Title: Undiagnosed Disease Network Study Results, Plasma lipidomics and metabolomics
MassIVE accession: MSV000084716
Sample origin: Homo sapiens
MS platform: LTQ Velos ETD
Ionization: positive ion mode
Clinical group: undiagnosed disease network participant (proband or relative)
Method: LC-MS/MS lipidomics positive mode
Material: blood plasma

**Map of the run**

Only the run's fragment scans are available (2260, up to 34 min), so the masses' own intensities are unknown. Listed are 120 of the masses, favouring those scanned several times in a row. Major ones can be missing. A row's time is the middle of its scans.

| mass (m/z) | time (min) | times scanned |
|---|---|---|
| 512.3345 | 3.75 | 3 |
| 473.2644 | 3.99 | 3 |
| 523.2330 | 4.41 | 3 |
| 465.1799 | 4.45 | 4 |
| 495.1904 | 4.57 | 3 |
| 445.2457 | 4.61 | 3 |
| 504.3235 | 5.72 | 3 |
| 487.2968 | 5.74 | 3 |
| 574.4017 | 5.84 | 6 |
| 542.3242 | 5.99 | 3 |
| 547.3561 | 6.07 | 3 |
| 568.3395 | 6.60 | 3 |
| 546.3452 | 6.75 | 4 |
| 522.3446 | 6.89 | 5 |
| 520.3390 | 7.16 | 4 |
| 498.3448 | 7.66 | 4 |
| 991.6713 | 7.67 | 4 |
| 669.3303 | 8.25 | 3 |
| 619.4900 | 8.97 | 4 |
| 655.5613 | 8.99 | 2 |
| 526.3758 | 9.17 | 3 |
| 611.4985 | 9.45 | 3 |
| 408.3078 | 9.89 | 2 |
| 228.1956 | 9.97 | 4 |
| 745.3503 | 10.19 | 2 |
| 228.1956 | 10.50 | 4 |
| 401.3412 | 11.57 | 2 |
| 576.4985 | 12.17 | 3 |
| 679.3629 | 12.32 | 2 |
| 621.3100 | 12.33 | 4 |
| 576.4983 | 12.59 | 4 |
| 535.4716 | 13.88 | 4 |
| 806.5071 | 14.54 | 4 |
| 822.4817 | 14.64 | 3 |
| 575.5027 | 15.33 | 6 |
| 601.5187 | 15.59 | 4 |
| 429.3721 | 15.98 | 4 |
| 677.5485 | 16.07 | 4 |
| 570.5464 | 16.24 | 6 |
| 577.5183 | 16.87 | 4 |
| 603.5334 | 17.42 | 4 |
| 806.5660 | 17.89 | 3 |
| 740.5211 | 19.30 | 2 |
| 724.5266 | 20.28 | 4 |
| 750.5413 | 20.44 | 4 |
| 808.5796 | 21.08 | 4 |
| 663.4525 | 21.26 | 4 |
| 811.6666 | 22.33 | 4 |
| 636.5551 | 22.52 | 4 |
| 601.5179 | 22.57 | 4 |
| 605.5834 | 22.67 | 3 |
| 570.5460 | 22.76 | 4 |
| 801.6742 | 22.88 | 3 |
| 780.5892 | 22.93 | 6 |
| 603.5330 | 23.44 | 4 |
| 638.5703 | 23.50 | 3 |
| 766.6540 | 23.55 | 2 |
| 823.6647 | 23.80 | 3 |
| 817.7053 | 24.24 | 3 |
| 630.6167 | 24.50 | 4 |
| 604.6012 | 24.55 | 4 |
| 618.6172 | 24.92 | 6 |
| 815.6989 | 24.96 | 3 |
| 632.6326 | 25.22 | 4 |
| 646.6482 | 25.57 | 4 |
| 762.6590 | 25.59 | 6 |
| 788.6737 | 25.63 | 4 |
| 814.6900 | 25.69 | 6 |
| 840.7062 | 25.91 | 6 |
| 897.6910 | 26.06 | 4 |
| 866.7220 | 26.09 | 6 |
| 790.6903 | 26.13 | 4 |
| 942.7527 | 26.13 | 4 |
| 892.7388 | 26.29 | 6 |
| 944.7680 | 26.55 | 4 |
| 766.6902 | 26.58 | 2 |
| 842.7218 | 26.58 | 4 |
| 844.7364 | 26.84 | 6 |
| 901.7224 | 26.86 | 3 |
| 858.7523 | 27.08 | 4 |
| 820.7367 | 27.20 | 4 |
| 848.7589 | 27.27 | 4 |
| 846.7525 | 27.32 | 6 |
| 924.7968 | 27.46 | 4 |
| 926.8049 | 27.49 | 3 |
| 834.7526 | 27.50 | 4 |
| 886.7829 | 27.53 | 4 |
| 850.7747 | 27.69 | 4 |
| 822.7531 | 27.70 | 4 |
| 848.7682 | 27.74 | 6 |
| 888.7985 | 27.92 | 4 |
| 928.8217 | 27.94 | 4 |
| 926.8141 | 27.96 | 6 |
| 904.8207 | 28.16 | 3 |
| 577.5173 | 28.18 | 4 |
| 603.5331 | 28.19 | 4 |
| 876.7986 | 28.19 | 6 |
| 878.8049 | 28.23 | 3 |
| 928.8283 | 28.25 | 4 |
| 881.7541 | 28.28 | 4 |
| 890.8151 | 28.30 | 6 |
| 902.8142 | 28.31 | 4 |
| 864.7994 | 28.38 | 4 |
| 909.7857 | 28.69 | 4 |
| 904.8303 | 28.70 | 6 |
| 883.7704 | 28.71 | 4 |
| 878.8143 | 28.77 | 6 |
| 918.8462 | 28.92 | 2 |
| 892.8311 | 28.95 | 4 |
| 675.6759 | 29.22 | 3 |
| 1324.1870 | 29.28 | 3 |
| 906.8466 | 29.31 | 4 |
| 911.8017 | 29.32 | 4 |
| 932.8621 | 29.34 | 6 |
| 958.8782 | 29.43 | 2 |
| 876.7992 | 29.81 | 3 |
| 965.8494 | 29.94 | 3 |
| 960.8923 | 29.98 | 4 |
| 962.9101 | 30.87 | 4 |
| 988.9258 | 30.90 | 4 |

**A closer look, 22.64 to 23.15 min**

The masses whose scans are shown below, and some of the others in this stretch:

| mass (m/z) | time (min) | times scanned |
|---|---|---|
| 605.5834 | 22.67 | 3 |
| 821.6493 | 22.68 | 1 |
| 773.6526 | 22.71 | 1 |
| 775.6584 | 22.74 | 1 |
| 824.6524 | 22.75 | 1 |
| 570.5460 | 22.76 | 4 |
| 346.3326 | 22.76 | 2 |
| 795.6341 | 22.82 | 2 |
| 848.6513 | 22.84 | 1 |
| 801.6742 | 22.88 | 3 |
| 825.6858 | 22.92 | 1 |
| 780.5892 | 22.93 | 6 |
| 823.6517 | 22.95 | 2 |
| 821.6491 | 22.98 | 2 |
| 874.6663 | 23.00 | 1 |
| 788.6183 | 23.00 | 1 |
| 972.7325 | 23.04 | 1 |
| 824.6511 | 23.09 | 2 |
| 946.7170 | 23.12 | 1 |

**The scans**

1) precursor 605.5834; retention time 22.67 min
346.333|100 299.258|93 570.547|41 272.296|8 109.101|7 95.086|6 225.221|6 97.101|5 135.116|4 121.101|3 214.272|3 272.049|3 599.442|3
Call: Mass differences fit H2O + NH3 to 570.547. By mass alone: 109.101 C8H13+, 95.086 C7H11+. No confident formula. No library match.

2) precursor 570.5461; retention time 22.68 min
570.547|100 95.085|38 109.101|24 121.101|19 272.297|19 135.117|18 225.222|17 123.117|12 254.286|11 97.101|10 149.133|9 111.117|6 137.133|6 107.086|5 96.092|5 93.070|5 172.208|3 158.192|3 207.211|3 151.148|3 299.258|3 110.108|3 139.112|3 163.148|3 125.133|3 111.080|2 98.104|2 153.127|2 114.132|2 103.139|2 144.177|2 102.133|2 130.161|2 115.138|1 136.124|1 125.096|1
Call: Ion formula probably C35H72NO4+. This scan alone may not settle the call. Estimated probability 0.77.
Peak assignments:
- 93.070 C7H9+
- 95.085 C7H11+
- 97.101 C7H13+
- 107.086 C8H11+
- 109.101 C8H13+
- 111.080 C7H11O+
- 111.117 C8H15+
- 121.101 C9H13+
- 123.117 C9H15+
- 125.133 C9H17+
- 135.117 C10H15+
- 137.133 C10H17+
- 139.112 C9H15O+
- 149.133 C11H17+
- 151.148 C11H19+
- 153.127 C10H17O+
- 163.148 C12H19+
- 207.211 C15H27+
- 225.222 C15H29O+
- 299.258 C18H35O3+
- 570.547 precursor

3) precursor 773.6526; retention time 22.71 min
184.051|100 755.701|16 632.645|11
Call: Likely the lipid PE-Cer 42:1;O2 (C44H89N2O6P, [M+H]+). Estimated probability 0.86.
Peak assignments:
- 184.051 C12H8O2+•

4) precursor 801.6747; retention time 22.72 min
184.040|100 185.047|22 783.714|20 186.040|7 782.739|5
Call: A weak lead: SM 41:2;O2, C46H91N2O6P, [M+H]+. What was isolated is the M+2 isotope of that ion. Estimated probability 0.51.

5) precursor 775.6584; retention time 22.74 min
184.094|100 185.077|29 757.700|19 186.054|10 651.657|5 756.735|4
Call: Ion formula probably C44H90N2O6P+. What was isolated is the M+2 isotope of that ion.

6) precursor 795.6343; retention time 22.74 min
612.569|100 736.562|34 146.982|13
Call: Likely formula C44H89N2O6P ([M+Na]+, ion C44H89N2NaO6P+). Estimated probability 0.76.
Peak assignments:
- 146.982 C2H5NaO4P+
- 736.562 C41H80NNaO6P+ (loss of C3H9N)

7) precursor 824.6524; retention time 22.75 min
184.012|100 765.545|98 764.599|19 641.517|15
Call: Ion formula probably C48H91NO7P+. This scan alone may not settle the call.

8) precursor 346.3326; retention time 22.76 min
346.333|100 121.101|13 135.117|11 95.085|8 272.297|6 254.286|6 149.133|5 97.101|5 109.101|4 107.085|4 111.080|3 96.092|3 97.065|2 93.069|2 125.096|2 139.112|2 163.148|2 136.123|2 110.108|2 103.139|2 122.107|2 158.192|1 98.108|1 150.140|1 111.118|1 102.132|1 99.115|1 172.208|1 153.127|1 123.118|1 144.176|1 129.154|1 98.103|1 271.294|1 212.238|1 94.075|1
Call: By mass alone: 139.112 C9H15O+, 135.117 C10H15+, 125.096 C8H13O+, 121.101 C9H13+, 111.080 C7H11O+, 109.101 C8H13+, 107.085 C8H11+, 97.101 C7H13+, 97.065 C6H9O+, 95.085 C7H11+, 93.069 C7H9+. No confident formula. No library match.

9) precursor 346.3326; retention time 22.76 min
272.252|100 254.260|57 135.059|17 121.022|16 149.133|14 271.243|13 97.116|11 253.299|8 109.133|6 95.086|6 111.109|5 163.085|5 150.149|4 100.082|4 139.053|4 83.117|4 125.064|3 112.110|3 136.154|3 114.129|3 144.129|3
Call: By mass alone: 95.086 C7H11+. No confident formula. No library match.

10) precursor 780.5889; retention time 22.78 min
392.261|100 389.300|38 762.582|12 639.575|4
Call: Ion formula C45H83NO7P+; adduct and structure open.

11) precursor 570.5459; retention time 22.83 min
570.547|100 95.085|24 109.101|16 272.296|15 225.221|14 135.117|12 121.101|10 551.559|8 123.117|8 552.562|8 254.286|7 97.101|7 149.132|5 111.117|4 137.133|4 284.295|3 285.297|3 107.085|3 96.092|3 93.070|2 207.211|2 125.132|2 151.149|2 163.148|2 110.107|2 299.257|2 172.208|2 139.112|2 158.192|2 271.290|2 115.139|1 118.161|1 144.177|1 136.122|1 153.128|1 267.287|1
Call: Ion formula probably C35H72NO4+. This scan alone may not settle the call. Estimated probability 0.70.
Peak assignments:
- 93.070 C7H9+
- 95.085 C7H11+
- 97.101 C7H13+
- 107.085 C8H11+
- 109.101 C8H13+
- 111.117 C8H15+
- 121.101 C9H13+
- 123.117 C9H15+
- 125.132 C9H17+
- 135.117 C10H15+
- 137.133 C10H17+
- 139.112 C9H15O+
- 149.132 C11H17+
- 151.149 C11H19+
- 153.128 C10H17O+
- 163.148 C12H19+
- 207.211 C15H27+
- 225.221 C15H29O+
- 284.295 C18H38NO+
- 299.257 C18H35O3+
- 570.547 precursor

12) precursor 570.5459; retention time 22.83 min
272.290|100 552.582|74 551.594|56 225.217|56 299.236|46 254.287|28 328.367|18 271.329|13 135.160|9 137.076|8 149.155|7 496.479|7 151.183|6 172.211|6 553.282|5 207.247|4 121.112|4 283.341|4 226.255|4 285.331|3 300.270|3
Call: Ion formula probably C35H72NO4+. This scan alone may not settle the call. Much of the strong signal is not assigned to this ion.

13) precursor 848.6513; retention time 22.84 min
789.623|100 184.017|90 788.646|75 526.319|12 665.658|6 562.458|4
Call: Ion formula C50H91NO7P+; adduct and structure open. This scan alone may not settle the call.

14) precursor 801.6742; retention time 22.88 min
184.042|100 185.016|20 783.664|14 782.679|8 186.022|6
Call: Ion formula probably C46H92N2O6P+. What was isolated is the M+2 isotope of that ion.

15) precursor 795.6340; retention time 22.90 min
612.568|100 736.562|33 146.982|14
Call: Likely formula C44H89N2O6P ([M+Na]+, ion C44H89N2NaO6P+). Estimated probability 0.76. Class: Sphingolipids.
Peak assignments:
- 146.982 C2H5NaO4P+
- 736.562 C41H80NNaO6P+ (loss of C3H9N)

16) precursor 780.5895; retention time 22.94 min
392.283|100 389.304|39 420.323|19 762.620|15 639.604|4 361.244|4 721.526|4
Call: Ion formula probably C45H83NO7P+. This scan alone may not settle the call. Estimated probability 0.80.
Peak assignments:
- 389.304 C25H41O3+
- 420.323 C22H47NO4P+

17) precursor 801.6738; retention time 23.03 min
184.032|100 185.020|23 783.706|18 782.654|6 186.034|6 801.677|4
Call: Ion formula probably C46H92N2O6P+. What was isolated is the M+2 isotope of that ion.

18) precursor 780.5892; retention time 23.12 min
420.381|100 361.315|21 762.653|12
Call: Ion formula probably C45H83NO7P+. This scan alone may not settle the call.

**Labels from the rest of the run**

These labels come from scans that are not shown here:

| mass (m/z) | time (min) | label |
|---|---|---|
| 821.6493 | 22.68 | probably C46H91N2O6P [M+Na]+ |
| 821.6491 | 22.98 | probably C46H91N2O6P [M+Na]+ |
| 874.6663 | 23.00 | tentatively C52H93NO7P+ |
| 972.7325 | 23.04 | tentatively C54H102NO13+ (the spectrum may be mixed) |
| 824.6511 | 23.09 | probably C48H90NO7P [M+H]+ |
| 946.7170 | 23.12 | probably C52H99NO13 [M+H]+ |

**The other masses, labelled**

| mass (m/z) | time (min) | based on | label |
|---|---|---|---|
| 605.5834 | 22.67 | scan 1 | no label |
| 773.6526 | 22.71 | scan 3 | likely PE-Cer 42:1;O2, C44H89N2O6P [M+H]+ |
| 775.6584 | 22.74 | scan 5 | perhaps an isotope peak of C44H90N2O6P+ |
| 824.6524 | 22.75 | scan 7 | tentatively C48H91NO7P+ |
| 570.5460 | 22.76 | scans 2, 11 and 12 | tentatively C35H72NO4+ |
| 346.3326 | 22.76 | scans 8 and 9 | no label |
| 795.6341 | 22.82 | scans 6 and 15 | probably C44H89N2O6P [M+Na]+ |
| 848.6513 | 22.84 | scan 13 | probably C50H91NO7P+ |
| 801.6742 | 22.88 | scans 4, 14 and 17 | perhaps an isotope peak of C46H92N2O6P+ |
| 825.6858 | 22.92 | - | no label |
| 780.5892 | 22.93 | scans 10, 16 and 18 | probably C45H83NO7P+ |
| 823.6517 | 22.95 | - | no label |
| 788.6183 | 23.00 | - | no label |